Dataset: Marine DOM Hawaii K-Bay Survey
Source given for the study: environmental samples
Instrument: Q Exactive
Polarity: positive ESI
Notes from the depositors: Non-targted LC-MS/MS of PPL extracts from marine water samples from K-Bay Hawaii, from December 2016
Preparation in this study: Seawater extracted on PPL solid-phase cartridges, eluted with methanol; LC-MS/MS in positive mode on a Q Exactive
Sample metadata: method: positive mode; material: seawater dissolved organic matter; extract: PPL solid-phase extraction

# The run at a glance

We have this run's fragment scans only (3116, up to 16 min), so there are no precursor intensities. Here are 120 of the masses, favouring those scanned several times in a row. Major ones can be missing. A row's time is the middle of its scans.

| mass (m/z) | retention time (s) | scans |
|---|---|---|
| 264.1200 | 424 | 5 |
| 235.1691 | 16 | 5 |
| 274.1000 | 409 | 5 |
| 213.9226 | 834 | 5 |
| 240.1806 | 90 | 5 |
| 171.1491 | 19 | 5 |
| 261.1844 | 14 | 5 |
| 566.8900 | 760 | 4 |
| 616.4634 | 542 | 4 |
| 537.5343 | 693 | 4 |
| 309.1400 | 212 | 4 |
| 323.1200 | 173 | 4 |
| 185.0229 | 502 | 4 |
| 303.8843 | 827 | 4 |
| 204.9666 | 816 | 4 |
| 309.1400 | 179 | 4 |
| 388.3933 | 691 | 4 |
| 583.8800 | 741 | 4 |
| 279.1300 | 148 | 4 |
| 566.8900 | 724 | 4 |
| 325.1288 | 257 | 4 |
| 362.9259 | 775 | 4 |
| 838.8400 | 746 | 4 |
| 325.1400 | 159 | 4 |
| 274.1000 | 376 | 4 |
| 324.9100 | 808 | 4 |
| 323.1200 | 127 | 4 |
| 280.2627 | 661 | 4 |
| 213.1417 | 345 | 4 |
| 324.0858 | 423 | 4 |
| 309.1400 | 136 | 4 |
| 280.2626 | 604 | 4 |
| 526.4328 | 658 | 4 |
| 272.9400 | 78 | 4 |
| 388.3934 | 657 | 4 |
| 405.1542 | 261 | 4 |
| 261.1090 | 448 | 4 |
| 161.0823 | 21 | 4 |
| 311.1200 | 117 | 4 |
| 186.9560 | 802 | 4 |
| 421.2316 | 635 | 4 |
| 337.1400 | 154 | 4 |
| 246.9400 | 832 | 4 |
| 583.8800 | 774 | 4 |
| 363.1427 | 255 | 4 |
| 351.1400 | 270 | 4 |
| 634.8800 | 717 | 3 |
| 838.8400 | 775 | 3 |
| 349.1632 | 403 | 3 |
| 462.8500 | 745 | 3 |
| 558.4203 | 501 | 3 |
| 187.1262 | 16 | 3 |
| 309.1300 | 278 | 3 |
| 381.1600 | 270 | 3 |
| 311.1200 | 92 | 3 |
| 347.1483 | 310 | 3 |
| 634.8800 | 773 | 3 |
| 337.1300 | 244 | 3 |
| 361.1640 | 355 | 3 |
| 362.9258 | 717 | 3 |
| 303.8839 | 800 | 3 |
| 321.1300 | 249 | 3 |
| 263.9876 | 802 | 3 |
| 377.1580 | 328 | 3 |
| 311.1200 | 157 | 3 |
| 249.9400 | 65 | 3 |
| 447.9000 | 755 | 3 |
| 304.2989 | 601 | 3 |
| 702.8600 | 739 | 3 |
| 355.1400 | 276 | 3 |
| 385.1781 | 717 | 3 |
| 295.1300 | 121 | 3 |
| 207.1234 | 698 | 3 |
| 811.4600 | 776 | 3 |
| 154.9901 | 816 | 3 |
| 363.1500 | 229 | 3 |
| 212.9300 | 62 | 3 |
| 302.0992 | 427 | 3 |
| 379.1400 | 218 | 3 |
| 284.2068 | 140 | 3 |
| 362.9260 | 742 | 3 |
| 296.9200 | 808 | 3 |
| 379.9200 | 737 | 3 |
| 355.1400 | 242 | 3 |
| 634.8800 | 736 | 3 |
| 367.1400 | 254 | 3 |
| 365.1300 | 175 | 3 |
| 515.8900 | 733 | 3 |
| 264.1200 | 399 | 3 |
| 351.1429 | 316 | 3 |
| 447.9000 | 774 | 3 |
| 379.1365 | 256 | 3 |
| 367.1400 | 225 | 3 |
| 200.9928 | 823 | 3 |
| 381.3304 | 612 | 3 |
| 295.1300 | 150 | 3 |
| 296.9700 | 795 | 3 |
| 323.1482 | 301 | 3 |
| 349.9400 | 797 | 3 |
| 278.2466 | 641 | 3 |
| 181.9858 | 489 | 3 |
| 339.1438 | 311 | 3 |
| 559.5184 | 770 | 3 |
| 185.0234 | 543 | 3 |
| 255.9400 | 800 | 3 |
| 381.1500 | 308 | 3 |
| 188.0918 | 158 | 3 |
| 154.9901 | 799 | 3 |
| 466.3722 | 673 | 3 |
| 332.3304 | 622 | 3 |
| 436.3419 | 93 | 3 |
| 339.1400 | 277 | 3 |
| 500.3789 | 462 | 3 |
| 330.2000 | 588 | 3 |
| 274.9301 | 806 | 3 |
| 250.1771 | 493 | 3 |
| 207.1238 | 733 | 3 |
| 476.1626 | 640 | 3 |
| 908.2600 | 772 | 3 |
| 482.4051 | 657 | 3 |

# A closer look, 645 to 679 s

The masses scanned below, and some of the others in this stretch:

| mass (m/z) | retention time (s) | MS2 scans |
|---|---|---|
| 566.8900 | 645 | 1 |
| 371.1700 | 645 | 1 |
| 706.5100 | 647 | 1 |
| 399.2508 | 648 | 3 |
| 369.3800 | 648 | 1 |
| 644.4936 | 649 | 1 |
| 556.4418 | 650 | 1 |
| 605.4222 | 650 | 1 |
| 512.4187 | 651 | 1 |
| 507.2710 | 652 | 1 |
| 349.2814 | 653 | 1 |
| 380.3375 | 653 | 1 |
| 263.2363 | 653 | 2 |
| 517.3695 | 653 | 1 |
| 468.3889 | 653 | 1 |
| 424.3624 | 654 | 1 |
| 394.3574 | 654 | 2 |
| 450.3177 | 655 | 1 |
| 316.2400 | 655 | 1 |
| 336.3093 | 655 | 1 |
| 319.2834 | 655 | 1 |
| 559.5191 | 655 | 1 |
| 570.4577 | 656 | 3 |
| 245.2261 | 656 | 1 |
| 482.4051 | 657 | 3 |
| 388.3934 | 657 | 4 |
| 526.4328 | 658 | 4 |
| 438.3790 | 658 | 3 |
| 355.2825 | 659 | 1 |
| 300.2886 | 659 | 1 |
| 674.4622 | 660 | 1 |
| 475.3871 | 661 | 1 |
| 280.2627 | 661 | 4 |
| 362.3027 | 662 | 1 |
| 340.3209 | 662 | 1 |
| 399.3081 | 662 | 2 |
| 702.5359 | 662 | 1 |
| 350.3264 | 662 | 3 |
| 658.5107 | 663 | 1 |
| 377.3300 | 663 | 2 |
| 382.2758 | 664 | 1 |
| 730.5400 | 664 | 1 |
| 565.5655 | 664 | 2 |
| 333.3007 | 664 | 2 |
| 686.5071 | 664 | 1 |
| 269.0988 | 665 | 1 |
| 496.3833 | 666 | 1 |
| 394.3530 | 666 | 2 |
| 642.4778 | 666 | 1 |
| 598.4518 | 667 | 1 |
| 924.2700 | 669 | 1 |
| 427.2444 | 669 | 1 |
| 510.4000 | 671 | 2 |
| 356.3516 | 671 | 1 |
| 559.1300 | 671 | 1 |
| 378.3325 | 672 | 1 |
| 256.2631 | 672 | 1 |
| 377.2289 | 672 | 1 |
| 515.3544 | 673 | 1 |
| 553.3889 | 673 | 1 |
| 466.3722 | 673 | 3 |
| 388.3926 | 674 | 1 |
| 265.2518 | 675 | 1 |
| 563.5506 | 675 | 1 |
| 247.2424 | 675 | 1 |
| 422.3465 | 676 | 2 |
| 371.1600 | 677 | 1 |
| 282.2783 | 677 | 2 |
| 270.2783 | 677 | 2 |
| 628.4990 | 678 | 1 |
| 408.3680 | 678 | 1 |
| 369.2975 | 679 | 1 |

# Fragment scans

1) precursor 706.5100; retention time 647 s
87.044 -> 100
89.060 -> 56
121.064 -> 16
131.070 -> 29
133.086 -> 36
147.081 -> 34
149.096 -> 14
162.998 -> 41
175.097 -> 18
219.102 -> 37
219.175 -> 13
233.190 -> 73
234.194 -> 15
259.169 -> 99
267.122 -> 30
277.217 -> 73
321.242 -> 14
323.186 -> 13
C37H72NO11+; most likely C37H68O11 as [M+NH4]+. No structure assigned. A better scan would help confirm this.
Peak assignments: m/z 87.044 C4H7O2+ | m/z 121.064 C8H9O+ | m/z 131.070 C6H11O3+ | m/z 147.081 C10H11O+ | m/z 149.096 C10H13O+ | m/z 175.097 C8H15O4+ | m/z 219.102 C13H15O3+ | m/z 219.175 C15H23O+ | m/z 233.190 C16H25O+ | m/z 259.169 C17H23O2+ | m/z 267.122 C14H19O5+ | m/z 277.217 C18H29O2+ | m/z 321.242 C20H33O3+ | m/z 323.186 C18H27O5+

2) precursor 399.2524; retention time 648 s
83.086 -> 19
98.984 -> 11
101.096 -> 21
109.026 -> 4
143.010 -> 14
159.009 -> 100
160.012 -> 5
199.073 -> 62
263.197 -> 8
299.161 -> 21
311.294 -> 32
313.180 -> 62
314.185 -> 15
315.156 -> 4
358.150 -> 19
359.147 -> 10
Composition C18H40O7P+; not identified further. A better scan would help confirm this.

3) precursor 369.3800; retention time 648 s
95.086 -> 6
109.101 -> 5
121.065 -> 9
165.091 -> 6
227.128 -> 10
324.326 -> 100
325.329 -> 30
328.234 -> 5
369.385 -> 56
Fragments with one fitting formula: 109.101 C8H13+, 95.086 C7H11+.

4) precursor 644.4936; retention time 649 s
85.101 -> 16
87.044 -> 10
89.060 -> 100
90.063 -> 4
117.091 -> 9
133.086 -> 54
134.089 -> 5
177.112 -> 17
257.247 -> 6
Tentatively CCCCCCCCCCCCOCCOCCOCCOCCOCCOCCOCCOCCOCCOCCO or a related isomer (C32H66O11, [M+NH4]+). Likely class: Organooxygen compounds.
Peak assignments: m/z 85.101 C6H13+ | m/z 87.044 C4H7O2+ | m/z 89.060 C4H9O2+ | m/z 117.091 C6H13O2+ | m/z 133.086 C6H13O3+ | m/z 177.112 C8H17O4+ | m/z 257.247 C16H33O2+

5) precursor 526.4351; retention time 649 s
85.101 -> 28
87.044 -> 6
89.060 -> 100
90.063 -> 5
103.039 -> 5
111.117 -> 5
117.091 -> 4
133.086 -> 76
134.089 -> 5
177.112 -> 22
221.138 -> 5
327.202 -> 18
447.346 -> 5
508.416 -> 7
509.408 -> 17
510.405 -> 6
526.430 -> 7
Precursor loses NH3 to 509.408. Fragments with one fitting formula: 89.060 C4H9O2+, 87.044 C4H7O2+, 85.101 C6H13+. Often a marker: 89.060 (polyethylene glycol unit); isomers are possible.

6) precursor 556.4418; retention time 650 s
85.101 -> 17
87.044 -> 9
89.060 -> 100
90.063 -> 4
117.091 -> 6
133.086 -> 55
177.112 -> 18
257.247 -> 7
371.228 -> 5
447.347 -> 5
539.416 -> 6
Tentatively Octaethylene glycol monododecyl ether, CCCCCCCCCCCCOCCOCCOCCOCCOCCOCCOCCOCCO or a related isomer (C28H58O9, [M+NH4]+). Likely class: Organooxygen compounds.
Peak assignments: m/z 85.101 C6H13+ | m/z 87.044 C4H7O2+ | m/z 89.060 C4H9O2+ | m/z 117.091 C6H13O2+ | m/z 133.086 C6H13O3+ | m/z 177.112 C8H17O4+ | m/z 257.247 C16H33O2+ | m/z 371.228 C16H35O9+ | m/z 539.416 C28H59O9+ loss of NH3

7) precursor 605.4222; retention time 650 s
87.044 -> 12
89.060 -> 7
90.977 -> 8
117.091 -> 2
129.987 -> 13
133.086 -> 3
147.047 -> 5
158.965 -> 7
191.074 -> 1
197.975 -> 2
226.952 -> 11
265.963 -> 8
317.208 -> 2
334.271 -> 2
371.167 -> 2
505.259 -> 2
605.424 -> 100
Composition C30H62NaO10+; not identified further. This ion alone may not settle the call.

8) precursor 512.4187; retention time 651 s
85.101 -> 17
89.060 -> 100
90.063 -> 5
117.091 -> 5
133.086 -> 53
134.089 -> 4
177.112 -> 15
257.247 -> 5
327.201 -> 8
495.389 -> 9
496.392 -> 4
Tentatively Dodecylheptaglycol, CCCCCCCCCCCCOCCOCCOCCOCCOCCOCCOCCO or a related isomer (C26H54O8, [M+NH4]+). Likely class: Organooxygen compounds.
Peak assignments: m/z 85.101 C6H13+ | m/z 89.060 C4H9O2+ | m/z 117.091 C6H13O2+ | m/z 133.086 C6H13O3+ | m/z 177.112 C8H17O4+ | m/z 257.247 C16H33O2+ | m/z 327.201 C14H31O8+ | m/z 495.389 C26H55O8+ loss of NH3

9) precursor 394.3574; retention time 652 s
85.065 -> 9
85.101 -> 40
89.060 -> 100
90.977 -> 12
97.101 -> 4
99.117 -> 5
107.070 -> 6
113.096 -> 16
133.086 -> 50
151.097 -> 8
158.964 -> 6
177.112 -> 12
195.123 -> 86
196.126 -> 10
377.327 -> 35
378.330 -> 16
Fragments with one fitting formula: 133.086 C6H13O3+, 113.096 C7H13O+, 107.070 C4H11O3+, 99.117 C7H15+, 89.060 C4H9O2+, 85.101 C6H13+, 85.065 C5H9O+. Often a marker: 133.086 (polyethylene glycol unit), 89.060 (polyethylene glycol unit); isomers are possible.

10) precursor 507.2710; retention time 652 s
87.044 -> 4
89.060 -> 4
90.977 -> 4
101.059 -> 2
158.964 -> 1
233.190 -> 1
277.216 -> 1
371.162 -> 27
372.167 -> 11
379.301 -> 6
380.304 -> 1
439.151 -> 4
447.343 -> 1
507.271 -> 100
Composition C29H40NaO6+; not identified further. This ion alone may not settle the call.

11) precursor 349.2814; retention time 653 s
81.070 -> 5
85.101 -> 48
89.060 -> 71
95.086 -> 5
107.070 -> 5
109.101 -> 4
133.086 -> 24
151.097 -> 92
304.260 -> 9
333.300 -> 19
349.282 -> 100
Fragments with one fitting formula: 133.086 C6H13O3+, 95.086 C7H11+, 89.060 C4H9O2+, 85.101 C6H13+, 81.070 C6H9+. Often a marker: 133.086 (polyethylene glycol unit), 89.060 (polyethylene glycol unit); isomers are possible.

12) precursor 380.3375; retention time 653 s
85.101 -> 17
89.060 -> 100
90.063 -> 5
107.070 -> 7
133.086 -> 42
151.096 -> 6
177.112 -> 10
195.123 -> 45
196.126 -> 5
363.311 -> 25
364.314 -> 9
Likely 3,6,9,12-Tetraoxatetracosan-1-ol, CCCCCCCCCCCCOCCOCCOCCOCCO or a close isomer (C20H42O5, [M+NH4]+). Likely class: Organooxygen compounds.
Peak assignments: m/z 85.101 C6H13+ | m/z 107.070 C4H11O3+ | m/z 151.096 C6H15O4+ | m/z 195.123 C8H19O5+ | m/z 363.311 C20H43O5+ loss of NH3

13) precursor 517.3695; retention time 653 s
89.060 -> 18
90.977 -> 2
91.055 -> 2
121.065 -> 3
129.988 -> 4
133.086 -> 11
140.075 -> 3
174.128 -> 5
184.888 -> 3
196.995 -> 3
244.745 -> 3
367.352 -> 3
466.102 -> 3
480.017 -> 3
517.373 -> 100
Ion formula probably C26H54NaO8+.
Candidates for C26H54O8 [M+Na]+, with the chance of each: Dodecylheptaglycol, CCCCCCCCCCCCOCCOCCOCCOCCOCCOCCOCCO: 0.46 | something else: 0.54
Peak assignments: m/z 89.060 C4H9O2+ | m/z 91.055 C7H7+ | m/z 121.065 C8H9O+ | m/z 133.086 C6H13O3+ | m/z 517.373 precursor

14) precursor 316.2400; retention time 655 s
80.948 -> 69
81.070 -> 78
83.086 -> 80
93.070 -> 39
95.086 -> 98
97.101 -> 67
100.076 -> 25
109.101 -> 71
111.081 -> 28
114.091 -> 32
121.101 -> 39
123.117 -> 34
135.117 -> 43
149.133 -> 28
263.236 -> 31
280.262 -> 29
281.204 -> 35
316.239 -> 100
C18H35ClNO+ fits the precursor's mass; [M+H]+ of C18H34ClNO. Structure not assigned.
Peak assignments: m/z 81.070 C6H9+ | m/z 83.086 C6H11+ | m/z 93.070 C7H9+ | m/z 95.086 C7H11+ | m/z 97.101 C7H13+ | m/z 100.076 C5H10NO+ | m/z 109.101 C8H13+ | m/z 111.081 C7H11O+ | m/z 114.091 C6H12NO+ | m/z 121.101 C9H13+ | m/z 123.117 C9H15+ | m/z 135.117 C10H15+ | m/z 149.133 C11H17+ | m/z 280.262 C18H34NO+ loss of HCl | m/z 281.204 C18H30Cl+ loss of H2O + NH3 | m/z 316.239 precursor

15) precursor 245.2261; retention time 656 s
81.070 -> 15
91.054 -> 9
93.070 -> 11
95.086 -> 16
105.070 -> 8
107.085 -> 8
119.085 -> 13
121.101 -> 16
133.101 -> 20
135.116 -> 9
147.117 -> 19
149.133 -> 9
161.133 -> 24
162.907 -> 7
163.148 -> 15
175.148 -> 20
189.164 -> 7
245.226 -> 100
Composition C18H29+; not identified further.
Candidates for C18H30O [M+H-H2O]+, with the chance of each: octadeca-7,9,12,15-tetraen-6-ol, CCC=CCC=CCC=CC=CC(O)CCCCC: 0.44 | octadeca-3,6,10,12-tetraen-9-ol, CCC=CCC=CCC(O)C=CC=CCCCCC: 0.06 | octadeca-4,6,9,12-tetraen-3-ol, CCCCCC=CCC=CCC=CC=CC(O)CC: 0.04 | something else: 0.46
Peak assignments: m/z 81.070 C6H9+ | m/z 91.054 C7H7+ | m/z 93.070 C7H9+ | m/z 95.086 C7H11+ | m/z 105.070 C8H9+ | m/z 107.085 C8H11+ | m/z 119.085 C9H11+ | m/z 121.101 C9H13+ | m/z 133.101 C10H13+ | m/z 135.116 C10H15+ | m/z 147.117 C11H15+ loss of C7H14 | m/z 149.133 C11H17+ loss of C7H12 | m/z 161.133 C12H17+ loss of C6H12 | m/z 163.148 C12H19+ loss of C6H10 | m/z 175.148 C13H19+ loss of C5H10 | m/z 189.164 C14H21+ loss of C4H8 | m/z 245.226 precursor

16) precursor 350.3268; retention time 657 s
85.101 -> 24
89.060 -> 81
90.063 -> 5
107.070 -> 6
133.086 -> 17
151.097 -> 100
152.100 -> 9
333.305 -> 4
C19H44NO4+; most likely C19H40O4 as [M+NH4]+. No structure assigned. Likely class: Organooxygen compounds.
Candidates for C19H40O4 [M+NH4]+, with the chance of each: 2-[2-(2-tridecoxyethoxy)ethoxy]ethanol, CCCCCCCCCCCCCOCCOCCOCCO: 0.50 | 2-[2-(2-tridecan-2-yloxyethoxy)ethoxy]ethanol, CCCCCCCCCCCC(C)OCCOCCOCCO: 0.09 | something else: 0.41
Peak assignments: m/z 85.101 C6H13+ | m/z 107.070 C4H11O3+ | m/z 151.097 C6H15O4+

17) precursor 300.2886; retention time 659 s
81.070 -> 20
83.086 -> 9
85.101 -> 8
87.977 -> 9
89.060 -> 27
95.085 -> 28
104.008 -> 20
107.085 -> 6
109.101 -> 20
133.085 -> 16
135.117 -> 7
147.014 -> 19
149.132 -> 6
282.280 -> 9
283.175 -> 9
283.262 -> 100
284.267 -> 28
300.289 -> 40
Composition C18H38NO2+; not identified further.
Peak assignments: m/z 81.070 C6H9+ | m/z 83.086 C6H11+ | m/z 85.101 C6H13+ | m/z 95.085 C7H11+ | m/z 107.085 C8H11+ | m/z 109.101 C8H13+ | m/z 135.117 C10H15+ | m/z 149.132 C11H17+ | m/z 282.280 C18H36NO+ loss of H2O | m/z 283.262 C18H35O2+ loss of NH3 | m/z 300.289 precursor

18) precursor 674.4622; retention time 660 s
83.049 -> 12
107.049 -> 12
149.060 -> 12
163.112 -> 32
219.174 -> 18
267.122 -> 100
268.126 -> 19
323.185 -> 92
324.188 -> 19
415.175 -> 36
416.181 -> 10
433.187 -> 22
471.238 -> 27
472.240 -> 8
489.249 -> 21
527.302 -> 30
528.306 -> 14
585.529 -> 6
Likely CC(C)(C)c1cc(CCC(=O)OCC(CO)(CO)COC(=O)CCc2cc(C(C)(C)C)c(O)c(C(C)(C)C)c2)cc(C(C)(C)C)c1O (C39H60O8, [M+NH4]+). Likely class: Benzene and substituted derivatives.
Candidates for C39H60O8 [M+NH4]+, with the chance of each: CC(C)(C)c1cc(CCC(=O)OCC(CO)(CO)COC(=O)CCc2cc(C(C)(C)C)c(O)c(C(C)(C)C)c2)cc(C(C)(C)C)c1O: 0.76 | something else: 0.24
Peak assignments: m/z 83.049 C5H7O+ | m/z 107.049 C7H7O+ hydroxybenzyl | m/z 149.060 C9H9O2+ | m/z 163.112 C11H15O+ | m/z 219.174 C15H23O+ (piece *Cc1cc(C(C)(C)C)c(O)c(C(C)(C)C)c1) | m/z 267.122 C14H19O5+ | m/z 323.185 C18H27O5+ | m/z 433.187 C23H29O8+ | m/z 489.249 C27H37O8+

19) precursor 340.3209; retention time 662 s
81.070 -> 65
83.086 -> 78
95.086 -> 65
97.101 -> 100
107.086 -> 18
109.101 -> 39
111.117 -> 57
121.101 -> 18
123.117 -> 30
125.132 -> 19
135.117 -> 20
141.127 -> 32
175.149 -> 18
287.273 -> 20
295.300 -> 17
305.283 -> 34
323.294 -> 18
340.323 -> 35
Composition C21H42NO2+; not identified further.
Peak assignments: m/z 81.070 C6H9+ | m/z 83.086 C6H11+ | m/z 95.086 C7H11+ | m/z 97.101 C7H13+ | m/z 107.086 C8H11+ | m/z 109.101 C8H13+ | m/z 111.117 C8H15+ | m/z 121.101 C9H13+ | m/z 123.117 C9H15+ | m/z 125.132 C9H17+ | m/z 135.117 C10H15+ | m/z 141.127 C9H17O+ | m/z 175.149 C13H19+ | m/z 287.273 C21H35+ loss of 2 H2O + NH3 | m/z 295.300 C20H39O+ loss of CH3NO | m/z 305.283 C21H37O+ loss of H2O + NH3 | m/z 323.294 C21H39O2+ loss of NH3 | m/z 340.323 precursor

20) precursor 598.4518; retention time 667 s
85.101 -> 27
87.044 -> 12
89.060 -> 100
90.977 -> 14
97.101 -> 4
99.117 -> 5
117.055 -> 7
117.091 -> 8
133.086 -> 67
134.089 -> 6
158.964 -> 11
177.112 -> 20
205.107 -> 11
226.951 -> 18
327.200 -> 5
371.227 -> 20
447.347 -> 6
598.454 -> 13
C30H64NO10+; most likely C30H60O10 as [M+NH4]+. No structure assigned. Likely class: Carboxylic acids and derivatives.
Candidates for C30H60O10 [M+NH4]+, with the chance of each: CCCCCCCCCCCCCC(=O)OCCOCCOCCOCCOCCOCCOCCOCCO: 0.22 | something else: 0.78
Peak assignments: m/z 85.101 C6H13+ | m/z 87.044 C4H7O2+ | m/z 89.060 C4H9O2+ | m/z 97.101 C7H13+ | m/z 99.117 C7H15+ | m/z 117.055 C5H9O3+ | m/z 117.091 C6H13O2+ | m/z 133.086 C6H13O3+ | m/z 177.112 C8H17O4+ | m/z 205.107 C9H17O5+ | m/z 327.200 C14H31O8+ | m/z 371.227 C16H35O9+ | m/z 598.454 precursor

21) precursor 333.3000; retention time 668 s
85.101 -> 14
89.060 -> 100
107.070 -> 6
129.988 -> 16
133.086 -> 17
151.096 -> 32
Elutes with scan 16, and together they fit one molecule, C19H40O4, as [M+NH4]+ there and [M+H]+ here. Tentatively 2-[2-(2-tridecoxyethoxy)ethoxy]ethanol, CCCCCCCCCCCCCOCCOCCOCCO or a related isomer (C19H40O4, [M+H]+). Likely class: Organooxygen compounds.
Peak assignments: m/z 85.101 C6H13+ | m/z 107.070 C4H11O3+ | m/z 151.096 C6H15O4+

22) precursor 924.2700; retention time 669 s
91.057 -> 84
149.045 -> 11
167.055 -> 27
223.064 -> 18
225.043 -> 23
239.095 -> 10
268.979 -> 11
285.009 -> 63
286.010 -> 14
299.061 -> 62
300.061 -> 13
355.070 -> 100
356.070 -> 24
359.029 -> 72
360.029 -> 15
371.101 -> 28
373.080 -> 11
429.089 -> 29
Likely siloxane background ion.

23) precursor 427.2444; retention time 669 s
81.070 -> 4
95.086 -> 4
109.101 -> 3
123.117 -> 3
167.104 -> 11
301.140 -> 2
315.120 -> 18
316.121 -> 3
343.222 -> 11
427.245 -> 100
C24H36NaO5+; most likely C24H36O5 as [M+Na]+. No structure assigned. A better scan would help confirm this.
Peak assignments: m/z 81.070 C6H9+ | m/z 95.086 C7H11+ | m/z 109.101 C8H13+ | m/z 123.117 C9H15+ | m/z 167.104 C8H16NaO2+ | m/z 301.140 C16H22NaO4+ | m/z 315.120 C16H20NaO5+ | m/z 427.245 precursor

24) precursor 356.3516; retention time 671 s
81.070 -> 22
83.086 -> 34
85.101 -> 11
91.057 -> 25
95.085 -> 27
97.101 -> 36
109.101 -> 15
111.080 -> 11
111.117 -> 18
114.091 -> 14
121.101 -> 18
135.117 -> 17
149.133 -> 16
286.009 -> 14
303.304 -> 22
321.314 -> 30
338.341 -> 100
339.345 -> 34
C22H46NO2+; most likely C22H45NO2 as [M+H]+. No structure assigned. Likely class: Fatty Acyls.
Peak assignments: m/z 81.070 C6H9+ | m/z 83.086 C6H11+ | m/z 85.101 C6H13+ | m/z 95.085 C7H11+ | m/z 97.101 C7H13+ | m/z 109.101 C8H13+ | m/z 111.080 C7H11O+ | m/z 111.117 C8H15+ | m/z 114.091 C6H12NO+ | m/z 121.101 C9H13+ | m/z 135.117 C10H15+ | m/z 149.133 C11H17+ | m/z 303.304 C22H39+ loss of 2 H2O + NH3 | m/z 321.314 C22H41O+ loss of H2O + NH3 | m/z 338.341 C22H44NO+ loss of H2O

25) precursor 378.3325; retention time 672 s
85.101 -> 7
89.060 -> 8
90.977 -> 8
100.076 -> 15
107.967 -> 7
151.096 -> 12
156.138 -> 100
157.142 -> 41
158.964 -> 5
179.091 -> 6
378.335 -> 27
Appears at about the same time as scan 24, and the two masses fit one molecule, C22H45NO2, as [M+H]+ there and [M+Na]+ here. The ion is then C22H45NNaO2+.
Peak assignments: m/z 85.101 C6H13+ | m/z 100.076 C5H10NO+ | m/z 156.138 C9H18NO+ | m/z 378.335 precursor

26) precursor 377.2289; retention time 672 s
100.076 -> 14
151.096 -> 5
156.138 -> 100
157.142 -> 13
Ranked ion formulas (unconfirmed): C17H33N2O7+ 0.15. Fragments with one fitting formula: 156.138 C9H18NO+, 100.076 C5H10NO+.

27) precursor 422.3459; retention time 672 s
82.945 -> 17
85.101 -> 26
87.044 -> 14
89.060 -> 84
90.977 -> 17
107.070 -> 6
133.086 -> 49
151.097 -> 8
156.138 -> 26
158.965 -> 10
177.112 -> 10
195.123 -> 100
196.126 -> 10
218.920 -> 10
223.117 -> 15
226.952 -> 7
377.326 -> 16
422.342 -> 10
Ion formula probably C22H48NO6+.
Peak assignments: m/z 85.101 C6H13+ | m/z 87.044 C4H7O2+ | m/z 107.070 C4H11O3+ | m/z 151.097 C6H15O4+ | m/z 156.138 C9H18NO+ | m/z 195.123 C8H19O5+ | m/z 223.117 C9H19O6+ | m/z 377.326 C21H45O5+ loss of CH3NO

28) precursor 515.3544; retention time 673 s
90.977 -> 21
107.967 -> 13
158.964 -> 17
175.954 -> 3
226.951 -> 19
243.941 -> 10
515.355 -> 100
Ion formula probably C26H52NaO8+. This ion alone may not settle the call.

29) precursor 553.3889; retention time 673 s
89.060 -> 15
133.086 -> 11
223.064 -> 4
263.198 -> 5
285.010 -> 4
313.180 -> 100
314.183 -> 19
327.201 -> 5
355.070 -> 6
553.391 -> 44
Ion formula probably C30H58NaO5S+.
Candidates for C30H58O5S [M+Na]+, with the chance of each: Didodecyl 3,3'-sulphinylbispropionate, CCCCCCCCCCCCOC(=O)CC[S+]([O-])CCC(=O)OCCCCCCCCCCCC: 0.37 | something else: 0.63
Peak assignments: m/z 223.064 C8H15O5S+ | m/z 263.198 C15H28NaO2+ | m/z 313.180 C15H30NaO3S+ | m/z 553.391 precursor

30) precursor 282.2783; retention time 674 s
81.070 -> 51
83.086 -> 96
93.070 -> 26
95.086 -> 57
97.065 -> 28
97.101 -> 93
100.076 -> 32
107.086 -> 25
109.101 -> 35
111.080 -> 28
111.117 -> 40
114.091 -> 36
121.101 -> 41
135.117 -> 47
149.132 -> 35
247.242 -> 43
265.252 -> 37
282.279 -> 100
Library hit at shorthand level: FA 18:1 amide | C18H35NO | [M+H]+. The chain is known only by its carbons and double bonds.
Peak assignments: m/z 81.070 C6H9+ | m/z 83.086 C6H11+ | m/z 93.070 C7H9+ | m/z 95.086 C7H11+ | m/z 97.101 C7H13+ | m/z 100.076 C5H10NO+ | m/z 107.086 C8H11+ | m/z 109.101 C8H13+ | m/z 111.117 C8H15+ | m/z 114.091 C6H12NO+ | m/z 121.101 C9H13+ | m/z 135.117 C10H15+ | m/z 149.132 C11H17+ | m/z 247.242 C18H31+ loss of H2O + NH3 | m/z 265.252 C18H33O+ loss of NH3 | m/z 282.279 precursor

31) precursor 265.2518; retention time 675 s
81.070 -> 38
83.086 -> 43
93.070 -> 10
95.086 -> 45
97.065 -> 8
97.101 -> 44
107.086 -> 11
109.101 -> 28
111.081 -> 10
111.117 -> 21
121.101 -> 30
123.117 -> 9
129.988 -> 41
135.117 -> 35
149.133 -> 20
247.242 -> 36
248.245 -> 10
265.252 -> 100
Appears at about the same time as scan 30, and the two masses fit one molecule, C18H35NO, as [M+H]+ there and [M+H-NH3]+ here. The ion is then C18H33O+.
Peak assignments: m/z 81.070 C6H9+ | m/z 83.086 C6H11+ | m/z 93.070 C7H9+ | m/z 95.086 C7H11+ | m/z 97.065 C6H9O+ | m/z 97.101 C7H13+ | m/z 107.086 C8H11+ | m/z 109.101 C8H13+ | m/z 111.081 C7H11O+ | m/z 111.117 C8H15+ | m/z 121.101 C9H13+ | m/z 123.117 C9H15+ | m/z 135.117 C10H15+ | m/z 149.133 C11H17+ | m/z 247.242 C18H31+ loss of H2O | m/z 265.252 precursor

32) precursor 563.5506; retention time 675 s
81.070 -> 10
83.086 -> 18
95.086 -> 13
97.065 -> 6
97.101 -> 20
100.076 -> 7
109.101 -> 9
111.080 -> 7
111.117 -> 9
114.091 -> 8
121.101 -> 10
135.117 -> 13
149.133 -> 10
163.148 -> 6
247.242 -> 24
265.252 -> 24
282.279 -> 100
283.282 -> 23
Appears at about the same time as scan 30, and the two masses fit one molecule, C18H35NO, as [M+H]+ there and [2M+H]+ here. So this ion is probably C36H71N2O2+.
Peak assignments: m/z 81.070 C6H9+ | m/z 83.086 C6H11+ | m/z 95.086 C7H11+ | m/z 97.065 C6H9O+ | m/z 97.101 C7H13+ | m/z 100.076 C5H10NO+ | m/z 109.101 C8H13+ | m/z 111.080 C7H11O+ | m/z 111.117 C8H15+ | m/z 114.091 C6H12NO+ | m/z 121.101 C9H13+ | m/z 135.117 C10H15+ | m/z 149.133 C11H17+ | m/z 163.148 C12H19+ | m/z 247.242 C18H31+ | m/z 265.252 C18H33O+ | m/z 282.279 C18H36NO+

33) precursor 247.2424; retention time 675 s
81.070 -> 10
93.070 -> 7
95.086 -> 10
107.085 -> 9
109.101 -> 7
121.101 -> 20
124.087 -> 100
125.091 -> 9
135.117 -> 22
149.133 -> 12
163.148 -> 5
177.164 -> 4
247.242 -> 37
Composition C18H31+; not identified further. Possibly formed in the source.

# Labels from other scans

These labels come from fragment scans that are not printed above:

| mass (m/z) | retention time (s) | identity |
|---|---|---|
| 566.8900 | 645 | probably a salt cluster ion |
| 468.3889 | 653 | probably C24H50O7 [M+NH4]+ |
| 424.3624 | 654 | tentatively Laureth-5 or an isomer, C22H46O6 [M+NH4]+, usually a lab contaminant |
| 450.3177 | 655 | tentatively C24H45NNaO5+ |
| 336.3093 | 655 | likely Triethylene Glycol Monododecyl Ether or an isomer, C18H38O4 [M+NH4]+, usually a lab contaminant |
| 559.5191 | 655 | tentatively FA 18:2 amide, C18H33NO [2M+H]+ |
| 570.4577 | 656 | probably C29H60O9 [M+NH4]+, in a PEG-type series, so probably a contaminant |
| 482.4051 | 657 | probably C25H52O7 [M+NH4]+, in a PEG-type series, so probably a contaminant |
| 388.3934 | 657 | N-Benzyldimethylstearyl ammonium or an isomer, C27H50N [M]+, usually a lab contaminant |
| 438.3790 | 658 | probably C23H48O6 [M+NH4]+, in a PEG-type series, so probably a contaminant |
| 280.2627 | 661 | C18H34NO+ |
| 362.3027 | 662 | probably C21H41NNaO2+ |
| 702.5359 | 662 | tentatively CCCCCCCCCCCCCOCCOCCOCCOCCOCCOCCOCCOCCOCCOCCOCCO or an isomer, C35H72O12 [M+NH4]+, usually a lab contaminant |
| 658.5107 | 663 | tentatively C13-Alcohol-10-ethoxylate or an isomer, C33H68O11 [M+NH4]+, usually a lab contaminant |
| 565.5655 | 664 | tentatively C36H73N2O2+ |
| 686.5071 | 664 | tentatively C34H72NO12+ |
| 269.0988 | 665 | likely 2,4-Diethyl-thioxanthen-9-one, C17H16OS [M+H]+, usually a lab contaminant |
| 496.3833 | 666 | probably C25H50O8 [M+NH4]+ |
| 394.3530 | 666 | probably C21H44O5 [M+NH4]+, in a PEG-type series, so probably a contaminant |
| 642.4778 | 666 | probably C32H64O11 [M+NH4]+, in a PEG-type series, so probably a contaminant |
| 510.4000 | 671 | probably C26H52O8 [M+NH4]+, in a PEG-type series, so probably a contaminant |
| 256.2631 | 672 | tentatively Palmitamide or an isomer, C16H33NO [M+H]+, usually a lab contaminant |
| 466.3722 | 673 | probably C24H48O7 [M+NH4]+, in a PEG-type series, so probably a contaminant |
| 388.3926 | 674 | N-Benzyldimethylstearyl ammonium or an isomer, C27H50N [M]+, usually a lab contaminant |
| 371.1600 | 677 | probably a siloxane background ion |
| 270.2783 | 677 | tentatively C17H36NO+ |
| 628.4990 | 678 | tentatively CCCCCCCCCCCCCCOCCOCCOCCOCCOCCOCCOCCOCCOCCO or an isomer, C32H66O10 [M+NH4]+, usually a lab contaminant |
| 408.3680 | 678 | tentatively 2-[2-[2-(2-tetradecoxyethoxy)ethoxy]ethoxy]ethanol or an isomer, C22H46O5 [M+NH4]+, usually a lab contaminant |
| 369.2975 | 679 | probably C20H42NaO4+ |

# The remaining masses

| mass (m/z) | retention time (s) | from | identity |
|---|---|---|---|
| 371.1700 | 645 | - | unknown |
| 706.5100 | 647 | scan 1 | probably C37H68O11 [M+NH4]+ |
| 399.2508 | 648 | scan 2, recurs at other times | probably C18H40O7P+ (perhaps background, or a peak's tail) |
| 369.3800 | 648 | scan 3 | unknown |
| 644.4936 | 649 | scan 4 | tentatively CCCCCCCCCCCCOCCOCCOCCOCCOCCOCCOCCOCCOCCOCCO or an isomer, C32H66O11 [M+NH4]+, usually a lab contaminant |
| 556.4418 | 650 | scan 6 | tentatively Octaethylene glycol monododecyl ether or an isomer, C28H58O9 [M+NH4]+, usually a lab contaminant |
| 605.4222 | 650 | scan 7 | probably C30H62NaO10+ |
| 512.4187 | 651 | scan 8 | tentatively Dodecylheptaglycol or an isomer, C26H54O8 [M+NH4]+, usually a lab contaminant |
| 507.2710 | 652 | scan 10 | probably C29H40NaO6+ |
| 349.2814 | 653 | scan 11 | unknown |
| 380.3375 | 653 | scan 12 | likely 3,6,9,12-Tetraoxatetracosan-1-ol or an isomer, C20H42O5 [M+NH4]+, usually a lab contaminant |
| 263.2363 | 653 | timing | probably [M+H-NH3]+ of the molecule that gives 559.5191 (tentatively FA 18:2 amide) |
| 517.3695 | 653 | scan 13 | tentatively C26H54NaO8+ |
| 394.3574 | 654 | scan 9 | unknown |
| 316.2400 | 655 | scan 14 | probably C18H34ClNO [M+H]+ |
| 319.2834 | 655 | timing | probably [M+H]+ of the molecule that gives 336.3093 (likely Triethylene Glycol Monododecyl Ether or an isomer), usually a lab contaminant |
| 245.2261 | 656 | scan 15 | C18H29+ |
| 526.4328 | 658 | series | probably a PEG-type polymer or detergent, one of a series 44.026 Da apart in neutral mass |
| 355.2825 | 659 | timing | probably [M+Na]+ of the molecule that gives 333.3007 (tentatively 2-[2-(2-tridecoxyethoxy)ethoxy]ethanol or an isomer), usually a lab contaminant |
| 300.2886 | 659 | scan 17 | C18H38NO2+ |
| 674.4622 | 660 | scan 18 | likely CC(C)(C)c1cc(CCC(=O)OCC(CO)(CO)COC(=O)CCc2cc(C(C)(C)C)c(O)c(C(C)(C)C)c2)cc(C(C)(C)C)c1O, C39H60O8 [M+NH4]+, usually a lab contaminant |
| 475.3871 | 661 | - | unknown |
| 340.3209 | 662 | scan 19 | C21H42NO2+ |
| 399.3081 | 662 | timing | probably [M+Na]+ of the molecule that gives 394.3530 (C21H44O5), in a PEG-type series, so probably a contaminant |
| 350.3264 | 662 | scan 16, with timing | probably [M+NH4]+ of the molecule that gives 333.3007 (tentatively 2-[2-(2-tridecoxyethoxy)ethoxy]ethanol or an isomer), usually a lab contaminant |
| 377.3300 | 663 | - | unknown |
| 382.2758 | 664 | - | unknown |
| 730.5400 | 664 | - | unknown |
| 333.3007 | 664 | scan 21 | tentatively 2-[2-(2-tridecoxyethoxy)ethoxy]ethanol or an isomer, C19H40O4 [M+H]+, usually a lab contaminant |
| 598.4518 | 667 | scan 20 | probably C30H60O10 [M+NH4]+, in a PEG-type series, so probably a contaminant |
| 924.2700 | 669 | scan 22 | probably a siloxane background ion |
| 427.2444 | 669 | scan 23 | probably C24H36O5 [M+Na]+ |
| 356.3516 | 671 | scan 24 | probably C22H45NO2 [M+H]+ |
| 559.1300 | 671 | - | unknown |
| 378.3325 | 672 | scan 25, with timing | probably [M+Na]+ of the molecule that gives 356.3516 (C22H45NO2) |
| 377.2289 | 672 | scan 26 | unknown |
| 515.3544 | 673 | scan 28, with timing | probably [M+Na]+ of the molecule that gives 510.4000 (C26H52O8), in a PEG-type series, so probably a contaminant |
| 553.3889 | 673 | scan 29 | tentatively C30H58NaO5S+ |
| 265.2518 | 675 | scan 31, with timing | probably [M+H-NH3]+ of the molecule that gives 282.2783 (putatively FA 18:1 amide), usually a lab contaminant |
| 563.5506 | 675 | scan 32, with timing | probably [2M+H]+ of the molecule that gives 282.2783 (putatively FA 18:1 amide), usually a lab contaminant |
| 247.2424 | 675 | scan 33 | probably C18H31+ |
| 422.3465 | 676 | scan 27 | tentatively C22H48NO6+, in a PEG-type series, so probably a contaminant |
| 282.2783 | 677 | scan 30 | putatively FA 18:1 amide, C18H35NO [M+H]+, usually a lab contaminant |

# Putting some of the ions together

- At 655 s, 2 masses probably come from one molecule, likely Triethylene Glycol Monododecyl Ether or an isomer (C18H38O4), usually a lab contaminant: 336.3093 [M+NH4]+ and 319.2834 [M+H]+.
- At 655 s, 2 masses probably come from one molecule, tentatively FA 18:2 amide (C18H33NO): 559.5191 [2M+H]+ and 263.2363 [M+H-NH3]+.
- At 664 s, 3 masses probably come from one molecule, tentatively 2-[2-(2-tridecoxyethoxy)ethoxy]ethanol or an isomer (C19H40O4), usually a lab contaminant: 333.3007 [M+H]+, 355.2825 [M+Na]+ and 350.3264 [M+NH4]+.
- At 666 s, 2 masses probably come from one molecule, C21H44O5, in a PEG-type series, so probably a contaminant: 394.3530 [M+NH4]+ and 399.3081 [M+Na]+.
- At 671 s, 2 masses probably come from one molecule, C26H52O8, in a PEG-type series, so probably a contaminant: 510.4000 [M+NH4]+ and 515.3544 [M+Na]+.
- At 671 s, 2 masses probably come from one molecule, C22H45NO2: 356.3516 [M+H]+ and 378.3325 [M+Na]+.
- At 677 s, 3 masses probably come from one molecule, putatively FA 18:1 amide (C18H35NO), usually a lab contaminant: 282.2783 [M+H]+, 563.5506 [2M+H]+ and 265.2518 [M+H-NH3]+.